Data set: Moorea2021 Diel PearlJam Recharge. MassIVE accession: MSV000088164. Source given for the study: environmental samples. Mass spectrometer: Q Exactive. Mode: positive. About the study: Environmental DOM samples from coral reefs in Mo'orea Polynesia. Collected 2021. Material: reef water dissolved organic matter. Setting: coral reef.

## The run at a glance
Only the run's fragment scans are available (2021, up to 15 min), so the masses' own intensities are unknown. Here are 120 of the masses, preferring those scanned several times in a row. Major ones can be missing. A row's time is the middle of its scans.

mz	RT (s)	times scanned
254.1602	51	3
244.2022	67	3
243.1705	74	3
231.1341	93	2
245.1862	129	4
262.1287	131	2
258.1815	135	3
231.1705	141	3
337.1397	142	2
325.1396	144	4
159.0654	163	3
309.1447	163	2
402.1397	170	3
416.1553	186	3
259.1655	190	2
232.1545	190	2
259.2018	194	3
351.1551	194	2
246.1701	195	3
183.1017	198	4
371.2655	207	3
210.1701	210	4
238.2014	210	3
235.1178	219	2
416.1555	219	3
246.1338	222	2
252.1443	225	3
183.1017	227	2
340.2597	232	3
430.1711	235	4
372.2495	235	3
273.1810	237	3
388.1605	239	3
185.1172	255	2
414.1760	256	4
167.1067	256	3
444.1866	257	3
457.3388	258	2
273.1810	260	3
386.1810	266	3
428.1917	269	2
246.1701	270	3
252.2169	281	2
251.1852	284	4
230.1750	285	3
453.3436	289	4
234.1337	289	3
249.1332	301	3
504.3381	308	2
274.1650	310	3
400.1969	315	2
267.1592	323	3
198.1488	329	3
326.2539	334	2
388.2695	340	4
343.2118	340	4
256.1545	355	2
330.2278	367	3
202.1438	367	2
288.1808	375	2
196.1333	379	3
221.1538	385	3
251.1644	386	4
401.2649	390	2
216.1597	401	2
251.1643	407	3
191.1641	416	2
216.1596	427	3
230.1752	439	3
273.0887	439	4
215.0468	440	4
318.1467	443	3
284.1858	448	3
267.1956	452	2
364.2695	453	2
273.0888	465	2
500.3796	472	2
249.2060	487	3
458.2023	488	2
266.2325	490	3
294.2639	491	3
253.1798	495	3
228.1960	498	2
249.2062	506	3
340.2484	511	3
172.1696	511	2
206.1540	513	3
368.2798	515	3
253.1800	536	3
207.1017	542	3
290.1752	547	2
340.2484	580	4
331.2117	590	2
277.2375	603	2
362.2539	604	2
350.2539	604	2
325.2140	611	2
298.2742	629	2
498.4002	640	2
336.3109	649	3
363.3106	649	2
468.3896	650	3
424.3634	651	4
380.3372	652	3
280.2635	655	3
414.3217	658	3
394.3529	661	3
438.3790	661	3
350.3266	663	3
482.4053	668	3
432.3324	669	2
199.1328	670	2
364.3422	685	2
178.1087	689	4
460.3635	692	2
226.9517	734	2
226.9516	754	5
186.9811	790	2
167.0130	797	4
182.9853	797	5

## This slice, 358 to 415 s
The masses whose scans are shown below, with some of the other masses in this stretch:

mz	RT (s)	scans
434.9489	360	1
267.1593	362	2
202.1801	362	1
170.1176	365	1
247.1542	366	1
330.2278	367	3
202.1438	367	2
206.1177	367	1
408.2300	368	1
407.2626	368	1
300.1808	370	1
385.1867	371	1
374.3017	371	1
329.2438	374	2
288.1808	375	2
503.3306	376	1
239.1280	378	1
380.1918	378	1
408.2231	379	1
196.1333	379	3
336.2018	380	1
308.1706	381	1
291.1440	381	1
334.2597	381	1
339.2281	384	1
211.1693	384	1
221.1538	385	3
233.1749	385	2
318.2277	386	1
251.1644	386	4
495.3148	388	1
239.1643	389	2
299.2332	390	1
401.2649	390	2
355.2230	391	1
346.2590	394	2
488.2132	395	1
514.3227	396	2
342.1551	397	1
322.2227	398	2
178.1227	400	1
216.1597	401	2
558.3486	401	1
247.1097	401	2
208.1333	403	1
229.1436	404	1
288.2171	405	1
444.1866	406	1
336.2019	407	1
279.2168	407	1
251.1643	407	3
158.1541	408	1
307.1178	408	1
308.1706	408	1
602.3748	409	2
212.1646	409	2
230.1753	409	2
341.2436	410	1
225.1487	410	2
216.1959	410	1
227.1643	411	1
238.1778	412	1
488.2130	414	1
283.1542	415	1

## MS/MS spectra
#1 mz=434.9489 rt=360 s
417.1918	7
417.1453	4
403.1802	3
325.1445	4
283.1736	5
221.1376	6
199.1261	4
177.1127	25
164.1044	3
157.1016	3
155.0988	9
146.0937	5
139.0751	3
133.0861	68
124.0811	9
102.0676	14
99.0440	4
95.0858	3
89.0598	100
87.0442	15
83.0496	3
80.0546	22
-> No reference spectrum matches. Formula: undetermined. Fragments with one fitting formula: 133.0861 C6H13O3+, 89.0598 C4H9O2+, 87.0442 C4H7O2+.

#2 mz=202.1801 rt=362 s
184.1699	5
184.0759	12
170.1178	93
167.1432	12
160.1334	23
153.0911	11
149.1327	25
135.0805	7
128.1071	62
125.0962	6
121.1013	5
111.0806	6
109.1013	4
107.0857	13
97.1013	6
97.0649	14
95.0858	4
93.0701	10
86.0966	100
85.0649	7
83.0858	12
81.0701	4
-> Likely formula C11H23NO2 ([M+H]+, ion C11H24NO2+).
Assigned peaks:
- 184.1699 C11H22NO+
- 167.1432 C11H19O+
- 160.1334 C8H18NO2+
- 149.1327 C11H17+
- 128.1071 C7H14NO+
- 125.0962 C8H13O+
- 121.1013 C9H13+
- 111.0806 C7H11O+
- 109.1013 C8H13+
- 107.0857 C8H11+
- 97.1013 C7H13+
- 97.0649 C6H9O+
- 95.0858 C7H11+
- 93.0701 C7H9+
- 86.0966 C5H12N+
- 85.0649 C5H9O+
- 83.0858 C6H11+
- 81.0701 C6H9+
Chance of each structure for C11H23NO2 [M+H]+:
- 3-hydroxyundecanamide, CCCCCCCCC(O)CC(N)=O: 0.09
- 11-hydroxyundecanamide, NC(=O)CCCCCCCCCCO: 0.07
- something else: 0.84

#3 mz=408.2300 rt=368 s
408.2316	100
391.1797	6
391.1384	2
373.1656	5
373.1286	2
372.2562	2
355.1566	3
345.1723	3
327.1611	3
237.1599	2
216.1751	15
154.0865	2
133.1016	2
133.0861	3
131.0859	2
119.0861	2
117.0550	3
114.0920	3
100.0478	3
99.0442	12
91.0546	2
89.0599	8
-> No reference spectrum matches. Formula: undetermined. Fragments with one fitting formula: 154.0865 C8H12NO2+, 133.1016 C10H13+, 133.0861 C6H13O3+, 131.0859 C10H11+, 119.0861 C9H11+, 117.0550 C5H9O3+, 114.0920 C6H12NO+, 99.0442 C5H7O2+, 91.0546 C7H7+, 89.0599 C4H9O2+.

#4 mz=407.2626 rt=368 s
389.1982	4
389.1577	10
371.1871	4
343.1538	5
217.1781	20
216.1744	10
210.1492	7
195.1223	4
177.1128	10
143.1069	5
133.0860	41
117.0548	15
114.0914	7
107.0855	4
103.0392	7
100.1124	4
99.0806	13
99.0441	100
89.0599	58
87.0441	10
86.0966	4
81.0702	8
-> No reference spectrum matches. Tentative formulas, best first: C20H39O8+, score 0.10. Fragments with one fitting formula: 143.1069 C8H15O2+, 133.0860 C6H13O3+, 117.0548 C5H9O3+, 114.0914 C6H12NO+, 103.0392 C4H7O3+, 99.0806 C6H11O+, 99.0441 C5H7O2+, 89.0599 C4H9O2+, 87.0441 C4H7O2+, 81.0702 C6H9+.

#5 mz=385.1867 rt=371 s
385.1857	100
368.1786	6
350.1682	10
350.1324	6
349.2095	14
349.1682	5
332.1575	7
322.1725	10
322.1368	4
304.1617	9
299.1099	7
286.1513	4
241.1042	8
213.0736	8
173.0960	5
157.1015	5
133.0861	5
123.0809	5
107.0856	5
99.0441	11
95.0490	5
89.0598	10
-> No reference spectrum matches. Formula: undetermined. Losses from the precursor: HCl to 349.2095. Fragments with one fitting formula: 157.1015 C12H13+, 133.0861 C6H13O3+, 123.0809 C8H11O+, 107.0856 C8H11+, 99.0441 C5H7O2+, 95.0490 C6H7O+, 89.0598 C4H9O2+.

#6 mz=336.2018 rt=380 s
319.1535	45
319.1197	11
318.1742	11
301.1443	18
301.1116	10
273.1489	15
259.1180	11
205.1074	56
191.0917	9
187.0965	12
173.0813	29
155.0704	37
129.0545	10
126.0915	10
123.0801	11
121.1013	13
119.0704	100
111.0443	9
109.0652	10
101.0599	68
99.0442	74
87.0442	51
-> Tentative composition C15H30NO7+.
Assigned peaks:
- 259.1180 C12H19O6+
- 205.1074 C9H17O5+
- 191.0917 C8H15O5+
- 187.0965 C9H15O4+
- 173.0813 C8H13O4+
- 155.0704 C8H11O3+
- 129.0545 C6H9O3+
- 123.0801 C8H11O+
- 121.1013 C9H13+
- 119.0704 C5H11O3+
- 111.0443 C6H7O2+
- 109.0652 C7H9O+
- 101.0599 C5H9O2+
- 99.0442 C5H7O2+
- 87.0442 C4H7O2+

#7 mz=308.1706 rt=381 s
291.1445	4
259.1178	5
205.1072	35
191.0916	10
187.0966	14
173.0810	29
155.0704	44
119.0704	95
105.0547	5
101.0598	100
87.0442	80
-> [M+NH4]+ of C13H22O7; best candidate, uncertain: COC(=O)CC(C)OC(=O)CC(C)OC(=O)CC(C)O.
Assigned peaks:
- 291.1445 C13H23O7+
- 259.1178 C12H19O6+
- 205.1072 C9H17O5+
- 191.0916 C8H15O5+
- 187.0966 C9H15O4+
- 173.0810 C8H13O4+
- 155.0704 C8H11O3+
- 119.0704 C5H11O3+
- 105.0547 C4H9O3+
- 101.0598 C5H9O2+
- 87.0442 C4H7O2+
Chance of each structure for C13H22O7 [M+NH4]+:
- COC(=O)CC(C)OC(=O)CC(C)OC(=O)CC(C)O: 0.51
- something else: 0.49

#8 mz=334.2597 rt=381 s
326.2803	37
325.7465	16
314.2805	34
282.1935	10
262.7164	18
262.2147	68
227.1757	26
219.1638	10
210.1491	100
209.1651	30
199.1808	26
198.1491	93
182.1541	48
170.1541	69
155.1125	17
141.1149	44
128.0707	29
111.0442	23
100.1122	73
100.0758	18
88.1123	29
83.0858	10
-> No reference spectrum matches. Tentative formulas, best first: C17H36NO5+, score 0.11. Fragments with one fitting formula: 170.1541 C10H20NO+, 128.0707 C6H10NO2+, 111.0442 C6H7O2+, 100.1122 C6H14N+, 100.0758 C5H10NO+, 88.1123 C5H14N+, 83.0858 C6H11+.

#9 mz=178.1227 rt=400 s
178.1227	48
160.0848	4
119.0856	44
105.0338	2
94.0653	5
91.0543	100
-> Ion formula C11H16NO+; adduct and structure open.
Assigned peaks:
- 178.1227 precursor
- 119.0856 C9H11+
- 94.0653 C6H8N+
- 91.0543 C7H7+

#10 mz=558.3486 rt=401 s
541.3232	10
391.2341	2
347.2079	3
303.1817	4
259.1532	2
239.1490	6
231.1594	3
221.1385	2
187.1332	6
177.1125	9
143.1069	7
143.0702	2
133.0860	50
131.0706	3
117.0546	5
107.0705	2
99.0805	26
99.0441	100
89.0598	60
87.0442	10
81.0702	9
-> Likely formula C25H48O12 ([M+NH4]+, ion C25H52NO12+).
Assigned peaks:
- 541.3232 C25H49O12+
- 239.1490 C10H23O6+
- 187.1332 C10H19O3+
- 177.1125 C8H17O4+
- 143.1069 C8H15O2+
- 133.0860 C6H13O3+
- 117.0546 C5H9O3+
- 99.0805 C6H11O+
- 99.0441 C5H7O2+
- 89.0598 C4H9O2+
- 87.0442 C4H7O2+
- 81.0702 C6H9+

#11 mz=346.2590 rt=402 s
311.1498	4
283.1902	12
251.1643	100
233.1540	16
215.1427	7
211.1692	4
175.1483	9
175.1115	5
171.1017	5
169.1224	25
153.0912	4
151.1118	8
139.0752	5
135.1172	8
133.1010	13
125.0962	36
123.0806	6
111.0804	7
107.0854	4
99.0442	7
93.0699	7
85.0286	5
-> Ion formula C18H36NO5+; adduct and structure open.
Assigned peaks:
- 283.1902 C16H27O4+
- 251.1643 C15H23O3+
- 233.1540 C15H21O2+
- 215.1427 C15H19O+
- 211.1692 C13H23O2+
- 175.1483 C13H19+
- 175.1115 C12H15O+
- 171.1017 C9H15O3+
- 169.1224 C10H17O2+
- 151.1118 C10H15O+
- 139.0752 C8H11O2+
- 135.1172 C10H15+
- 133.1010 C10H13+
- 125.0962 C8H13O+
- 123.0806 C8H11O+
- 111.0804 C7H11O+
- 107.0854 C8H11+
- 99.0442 C5H7O2+
- 93.0699 C7H9+
- 85.0286 C4H5O2+

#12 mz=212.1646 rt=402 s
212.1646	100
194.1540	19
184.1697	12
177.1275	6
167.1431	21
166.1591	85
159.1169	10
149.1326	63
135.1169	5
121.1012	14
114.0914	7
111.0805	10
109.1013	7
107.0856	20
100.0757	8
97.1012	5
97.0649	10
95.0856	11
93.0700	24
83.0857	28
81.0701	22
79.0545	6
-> Ion formula C12H22NO2+; adduct and structure open.
Assigned peaks:
- 212.1646 precursor
- 194.1540 C12H20NO+
- 184.1697 C11H22NO+
- 177.1275 C12H17O+
- 167.1431 C11H19O+
- 166.1591 C11H20N+
- 159.1169 C12H15+
- 149.1326 C11H17+
- 135.1169 C10H15+
- 121.1012 C9H13+
- 114.0914 C6H12NO+
- 111.0805 C7H11O+
- 109.1013 C8H13+
- 107.0856 C8H11+
- 100.0757 C5H10NO+
- 97.1012 C7H13+
- 97.0649 C6H9O+
- 95.0856 C7H11+
- 93.0700 C7H9+
- 83.0857 C6H11+
- 81.0701 C6H9+
- 79.0545 C6H7+

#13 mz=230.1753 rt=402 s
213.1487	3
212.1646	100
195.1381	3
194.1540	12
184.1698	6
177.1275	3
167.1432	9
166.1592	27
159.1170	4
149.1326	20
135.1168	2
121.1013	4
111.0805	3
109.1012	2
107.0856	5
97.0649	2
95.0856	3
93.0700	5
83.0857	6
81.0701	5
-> Likely formula C12H23NO3 ([M+H]+, ion C12H24NO3+).
Assigned peaks:
- 212.1646 C12H22NO2+
- 194.1540 C12H20NO+
- 184.1698 C11H22NO+
- 167.1432 C11H19O+
- 166.1592 C11H20N+
- 149.1326 C11H17+
- 107.0856 C8H11+
- 93.0700 C7H9+
- 83.0857 C6H11+
- 81.0701 C6H9+
Chance of each structure for C12H23NO3 [M+H]+:
- 12-amino-12-oxododecanoic acid, NC(=O)CCCCCCCCCCC(=O)O (in silico): 0.21
- something else: 0.79

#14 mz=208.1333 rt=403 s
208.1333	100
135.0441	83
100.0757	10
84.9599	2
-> Ion formula C12H18NO2+; adduct and structure open.
Assigned peaks:
- 208.1333 precursor
- 135.0441 C8H7O2+
- 100.0757 C5H10NO+

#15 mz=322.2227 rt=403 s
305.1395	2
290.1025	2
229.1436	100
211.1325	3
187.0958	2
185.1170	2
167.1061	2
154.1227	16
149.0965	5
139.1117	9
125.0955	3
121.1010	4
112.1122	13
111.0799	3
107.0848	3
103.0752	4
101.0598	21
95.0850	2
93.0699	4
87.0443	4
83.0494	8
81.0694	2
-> Likely formula C15H28O6 ([M+NH4]+, ion C15H32NO6+).
Assigned peaks:
- 229.1436 C12H21O4+
- 154.1227 C9H16NO+
- 149.0965 C10H13O+
- 139.1117 C9H15O+
- 121.1010 C9H13+
- 101.0598 C5H9O2+
- 83.0494 C5H7O+
Chance of each structure for C15H28O6 [M+NH4]+:
- COCCOCCOC(=O)CCCCCCCCC(=O)O (in silico): 0.16
- something else: 0.84

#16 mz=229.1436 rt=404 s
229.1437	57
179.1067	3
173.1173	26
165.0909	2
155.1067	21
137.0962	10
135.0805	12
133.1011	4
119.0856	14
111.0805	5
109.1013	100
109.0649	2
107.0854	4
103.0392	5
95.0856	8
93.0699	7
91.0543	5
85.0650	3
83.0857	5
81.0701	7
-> Ion formula C12H21O4+; adduct and structure open.
Assigned peaks:
- 229.1437 precursor
- 173.1173 C9H17O3+
- 155.1067 C9H15O2+
- 137.0962 C9H13O+
- 135.0805 C9H11O+
- 119.0856 C9H11+
- 111.0805 C7H11O+
- 109.1013 C8H13+
- 103.0392 C4H7O3+
- 95.0856 C7H11+
- 93.0699 C7H9+
- 91.0543 C7H7+
- 83.0857 C6H11+
- 81.0701 C6H9+

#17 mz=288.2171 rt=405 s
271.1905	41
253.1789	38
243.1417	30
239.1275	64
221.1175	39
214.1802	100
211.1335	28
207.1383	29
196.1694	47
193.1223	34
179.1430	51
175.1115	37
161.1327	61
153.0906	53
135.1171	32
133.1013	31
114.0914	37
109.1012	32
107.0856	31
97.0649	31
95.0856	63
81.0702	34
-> Ion formula C15H30NO4+; adduct and structure open.
Assigned peaks:
- 271.1905 C15H27O4+
- 214.1802 C12H24NO2+
- 211.1335 C12H19O3+
- 207.1383 C13H19O2+
- 196.1694 C12H22NO+
- 193.1223 C12H17O2+
- 179.1430 C12H19O+
- 175.1115 C12H15O+
- 161.1327 C12H17+
- 153.0906 C9H13O2+
- 135.1171 C10H15+
- 133.1013 C10H13+
- 109.1012 C8H13+
- 107.0856 C8H11+
- 97.0649 C6H9O+
- 95.0856 C7H11+
- 81.0702 C6H9+

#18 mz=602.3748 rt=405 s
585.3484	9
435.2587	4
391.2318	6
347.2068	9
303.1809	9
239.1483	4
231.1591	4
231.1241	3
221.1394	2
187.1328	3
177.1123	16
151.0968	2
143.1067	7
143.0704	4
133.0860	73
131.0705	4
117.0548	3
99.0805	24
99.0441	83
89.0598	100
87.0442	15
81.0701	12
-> Likely formula C27H52O13 ([M+NH4]+, ion C27H56NO13+).
Assigned peaks:
- 585.3484 C27H53O13+
- 303.1809 C15H27O6+
- 177.1123 C8H17O4+
- 143.1067 C8H15O2+
- 143.0704 C7H11O3+
- 133.0860 C6H13O3+
- 131.0705 C6H11O3+
- 99.0805 C6H11O+
- 99.0441 C5H7O2+
- 89.0598 C4H9O2+
- 87.0442 C4H7O2+
- 81.0701 C6H9+

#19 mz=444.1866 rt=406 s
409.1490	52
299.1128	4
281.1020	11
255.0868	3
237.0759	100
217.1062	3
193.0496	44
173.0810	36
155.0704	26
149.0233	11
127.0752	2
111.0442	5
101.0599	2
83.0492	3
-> Likely formula C20H26O10 ([M+NH4]+, ion C20H30NO10+).
Assigned peaks:
- 409.1490 C20H25O9+
- 299.1128 C14H19O7+
- 281.1020 C14H17O6+
- 237.0759 C12H13O5+
- 193.0496 C10H9O4+
- 173.0810 C8H13O4+
- 155.0704 C8H11O3+
- 149.0233 C8H5O3+
- 111.0442 C6H7O2+

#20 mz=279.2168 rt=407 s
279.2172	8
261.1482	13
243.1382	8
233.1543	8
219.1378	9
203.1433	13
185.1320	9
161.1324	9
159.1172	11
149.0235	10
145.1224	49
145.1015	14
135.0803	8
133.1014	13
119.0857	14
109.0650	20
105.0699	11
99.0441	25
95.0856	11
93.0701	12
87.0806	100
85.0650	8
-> Likely formula C14H30O5 ([M+H]+, ion C14H31O5+).
Assigned peaks:
- 279.2172 precursor
- 161.1324 C12H17+
- 145.1224 C8H17O2+
- 145.1015 C11H13+
- 135.0803 C9H11O+
- 133.1014 C10H13+
- 119.0857 C9H11+
- 109.0650 C7H9O+
- 105.0699 C8H9+
- 99.0441 C5H7O2+
- 95.0856 C7H11+
- 93.0701 C7H9+
- 87.0806 C5H11O+
- 85.0650 C5H9O+
Chance of each structure for C14H30O5 [M+H]+:
- CCOCC(C)OCC(C)OCC(C)OCC(C)O: 0.12
- 2-[2-[2-(2-ethoxypropoxy)propoxy]propoxy]propan-1-ol, CCOC(C)COC(C)COC(C)COC(C)CO: 0.10
- something else: 0.78

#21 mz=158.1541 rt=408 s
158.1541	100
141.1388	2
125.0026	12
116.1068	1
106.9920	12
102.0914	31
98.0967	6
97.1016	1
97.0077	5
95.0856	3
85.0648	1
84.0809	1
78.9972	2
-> Ion formula C9H20NO+; adduct and structure open.
Assigned peaks:
- 158.1541 precursor
- 102.0914 C5H12NO+
- 98.0967 C6H12N+
- 95.0856 C7H11+
- 85.0648 C5H9O+

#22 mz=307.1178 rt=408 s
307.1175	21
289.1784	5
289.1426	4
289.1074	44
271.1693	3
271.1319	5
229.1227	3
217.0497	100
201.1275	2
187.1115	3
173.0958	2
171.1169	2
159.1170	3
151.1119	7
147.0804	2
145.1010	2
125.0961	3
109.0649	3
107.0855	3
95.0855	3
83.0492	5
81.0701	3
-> Ion formula C16H19O6+; adduct and structure open.
Assigned peaks:
- 307.1175 precursor
- 289.1074 C16H17O5+
- 217.0497 C12H9O4+
- 151.1119 C10H15O+
- 83.0492 C5H7O+

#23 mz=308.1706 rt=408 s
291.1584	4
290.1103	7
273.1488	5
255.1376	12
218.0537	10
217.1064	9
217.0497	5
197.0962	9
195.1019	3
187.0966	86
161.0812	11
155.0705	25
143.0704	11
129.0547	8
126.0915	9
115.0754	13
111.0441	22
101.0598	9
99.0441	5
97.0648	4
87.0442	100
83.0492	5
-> Likely formula C13H22O7 ([M+NH4]+, ion C13H26NO7+).
Assigned peaks:
- 217.1064 C10H17O5+
- 187.0966 C9H15O4+
- 161.0812 C7H13O4+
- 155.0705 C8H11O3+
- 143.0704 C7H11O3+
- 129.0547 C6H9O3+
- 115.0754 C6H11O2+
- 111.0441 C6H7O2+
- 101.0598 C5H9O2+
- 99.0441 C5H7O2+
- 97.0648 C6H9O+
- 87.0442 C4H7O2+
- 83.0492 C5H7O+
Chance of each structure for C13H22O7 [M+NH4]+:
- COC(=O)CCCCC(=O)OCCOCCOC(C)=O (in silico): 0.11
- something else: 0.89

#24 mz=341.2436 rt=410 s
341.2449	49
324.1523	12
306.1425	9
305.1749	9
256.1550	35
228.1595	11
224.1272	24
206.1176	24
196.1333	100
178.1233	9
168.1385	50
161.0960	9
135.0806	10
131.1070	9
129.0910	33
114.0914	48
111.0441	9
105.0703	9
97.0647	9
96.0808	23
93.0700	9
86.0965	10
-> Ion formula C18H33N2O4+; adduct and structure open.
Assigned peaks:
- 341.2449 precursor
- 256.1550 C13H22NO4+
- 228.1595 C12H22NO3+
- 196.1333 C11H18NO2+
- 178.1233 C11H16NO+
- 168.1385 C10H18NO+
- 161.0960 C11H13O+
- 135.0806 C9H11O+
- 131.1070 C7H15O2+
- 129.0910 C7H13O2+
- 114.0914 C6H12NO+
- 111.0441 C6H7O2+
- 105.0703 C8H9+
- 97.0647 C6H9O+
- 96.0808 C6H10N+
- 93.0700 C7H9+
- 86.0965 C5H12N+

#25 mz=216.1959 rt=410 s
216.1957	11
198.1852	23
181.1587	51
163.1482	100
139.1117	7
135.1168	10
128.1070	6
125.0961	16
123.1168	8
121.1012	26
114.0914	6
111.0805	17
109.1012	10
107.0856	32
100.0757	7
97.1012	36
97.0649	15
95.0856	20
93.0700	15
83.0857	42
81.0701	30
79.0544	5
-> Ion formula C12H26NO2+; adduct and structure open.
Assigned peaks:
- 216.1957 precursor
- 198.1852 C12H24NO+
- 181.1587 C12H21O+
- 163.1482 C12H19+
- 139.1117 C9H15O+
- 135.1168 C10H15+
- 128.1070 C7H14NO+
- 123.1168 C9H15+
- 121.1012 C9H13+
- 114.0914 C6H12NO+
- 111.0805 C7H11O+
- 109.1012 C8H13+
- 107.0856 C8H11+
- 100.0757 C5H10NO+
- 97.1012 C7H13+
- 97.0649 C6H9O+
- 95.0856 C7H11+
- 93.0700 C7H9+
- 83.0857 C6H11+
- 81.0701 C6H9+
- 79.0544 C6H7+

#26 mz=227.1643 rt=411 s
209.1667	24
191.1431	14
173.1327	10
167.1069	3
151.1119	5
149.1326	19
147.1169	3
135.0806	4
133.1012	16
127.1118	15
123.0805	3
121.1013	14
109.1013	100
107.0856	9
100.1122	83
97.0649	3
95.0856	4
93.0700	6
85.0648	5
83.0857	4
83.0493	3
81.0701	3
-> Likely formula C13H22O3 ([M+H]+, ion C13H23O3+).
Assigned peaks:
- 191.1431 C13H19O+
- 173.1327 C13H17+
- 151.1119 C10H15O+
- 149.1326 C11H17+
- 133.1012 C10H13+
- 127.1118 C8H15O+
- 121.1013 C9H13+
- 109.1013 C8H13+
- 107.0856 C8H11+
- 93.0700 C7H9+
- 85.0648 C5H9O+
- 83.0857 C6H11+

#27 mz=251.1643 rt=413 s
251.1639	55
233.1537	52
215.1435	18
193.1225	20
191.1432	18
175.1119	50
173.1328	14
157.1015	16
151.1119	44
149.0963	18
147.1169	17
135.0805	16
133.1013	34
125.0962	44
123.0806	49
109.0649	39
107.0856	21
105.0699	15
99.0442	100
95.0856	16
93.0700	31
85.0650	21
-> Ion formula C15H23O3+; adduct and structure open.
Assigned peaks:
- 251.1639 precursor
- 233.1537 C15H21O2+
- 215.1435 C15H19O+
- 193.1225 C12H17O2+
- 191.1432 C13H19O+
- 175.1119 C12H15O+
- 173.1328 C13H17+
- 157.1015 C12H13+
- 151.1119 C10H15O+
- 149.0963 C10H13O+
- 147.1169 C11H15+
- 135.0805 C9H11O+
- 133.1013 C10H13+
- 125.0962 C8H13O+
- 123.0806 C8H11O+
- 109.0649 C7H9O+
- 107.0856 C8H11+
- 105.0699 C8H9+
- 99.0442 C5H7O2+
- 95.0856 C7H11+
- 93.0700 C7H9+
- 85.0650 C5H9O+

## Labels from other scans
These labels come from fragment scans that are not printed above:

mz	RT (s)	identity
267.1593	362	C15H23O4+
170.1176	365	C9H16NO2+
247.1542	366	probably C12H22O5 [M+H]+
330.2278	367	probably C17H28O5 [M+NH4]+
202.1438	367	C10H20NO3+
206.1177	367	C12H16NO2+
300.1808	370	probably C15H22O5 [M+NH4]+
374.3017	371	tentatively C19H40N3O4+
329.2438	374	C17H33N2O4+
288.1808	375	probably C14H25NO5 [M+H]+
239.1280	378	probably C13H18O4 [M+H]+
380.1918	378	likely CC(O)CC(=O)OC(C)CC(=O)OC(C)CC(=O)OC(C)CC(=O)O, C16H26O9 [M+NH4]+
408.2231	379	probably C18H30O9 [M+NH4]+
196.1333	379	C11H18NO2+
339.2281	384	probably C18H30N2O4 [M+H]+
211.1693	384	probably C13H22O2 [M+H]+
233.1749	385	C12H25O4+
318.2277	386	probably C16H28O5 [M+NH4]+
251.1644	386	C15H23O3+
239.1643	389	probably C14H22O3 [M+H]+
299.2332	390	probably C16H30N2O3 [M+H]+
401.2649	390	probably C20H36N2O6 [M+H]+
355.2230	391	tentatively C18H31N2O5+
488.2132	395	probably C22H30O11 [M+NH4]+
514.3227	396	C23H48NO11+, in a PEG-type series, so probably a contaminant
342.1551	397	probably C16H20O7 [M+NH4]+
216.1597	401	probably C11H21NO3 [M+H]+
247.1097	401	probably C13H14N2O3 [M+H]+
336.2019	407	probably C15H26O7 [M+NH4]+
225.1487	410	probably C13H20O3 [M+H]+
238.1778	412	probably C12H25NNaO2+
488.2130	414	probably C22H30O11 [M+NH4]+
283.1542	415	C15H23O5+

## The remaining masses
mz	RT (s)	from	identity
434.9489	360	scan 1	not assigned
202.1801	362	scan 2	probably C11H23NO2 [M+H]+
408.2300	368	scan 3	not assigned
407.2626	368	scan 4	not assigned
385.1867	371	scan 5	not assigned
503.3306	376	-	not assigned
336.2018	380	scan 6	tentatively C15H30NO7+
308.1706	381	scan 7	tentatively COC(=O)CC(C)OC(=O)CC(C)OC(=O)CC(C)O, C13H22O7 [M+NH4]+
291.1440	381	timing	probably [M+H]+ of the molecule that gives 308.1706 (tentatively COC(=O)CC(C)OC(=O)CC(C)OC(=O)CC(C)O)
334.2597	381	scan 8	not assigned
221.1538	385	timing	probably [M+H-H2O]+ of the molecule that gives 239.1643 (C14H22O3)
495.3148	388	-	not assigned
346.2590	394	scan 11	C18H36NO5+
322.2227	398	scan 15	probably C15H28O6 [M+NH4]+
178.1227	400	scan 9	C11H16NO+
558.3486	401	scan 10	probably C25H48O12 [M+NH4]+, in a PEG-type series, so probably a contaminant
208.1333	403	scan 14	C12H18NO2+
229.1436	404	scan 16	C12H21O4+
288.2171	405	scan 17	C15H30NO4+
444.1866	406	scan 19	probably C20H26O10 [M+NH4]+
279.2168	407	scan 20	probably C14H30O5 [M+H]+
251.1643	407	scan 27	C15H23O3+
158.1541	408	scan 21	C9H20NO+
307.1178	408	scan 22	C16H19O6+
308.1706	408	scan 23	probably C13H22O7 [M+NH4]+
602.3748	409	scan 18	probably C27H52O13 [M+NH4]+, in a PEG-type series, so probably a contaminant
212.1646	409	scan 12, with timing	probably [M+H-H2O]+ of the molecule that gives 230.1753 (C12H23NO3)
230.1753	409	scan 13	probably C12H23NO3 [M+H]+
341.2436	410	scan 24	C18H33N2O4+
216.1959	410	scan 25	C12H26NO2+
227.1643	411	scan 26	probably C13H22O3 [M+H]+

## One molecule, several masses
- At 381 s, 2 masses probably come from one molecule, tentatively COC(=O)CC(C)OC(=O)CC(C)OC(=O)CC(C)O (C13H22O7): 308.1706 [M+NH4]+ and 291.1440 [M+H]+.
- At 389 s, 2 masses probably come from one molecule, C14H22O3: 239.1643 [M+H]+ and 221.1538 [M+H-H2O]+.
- At 409 s, 2 masses probably come from one molecule, C12H23NO3: 230.1753 [M+H]+ and 212.1646 [M+H-H2O]+.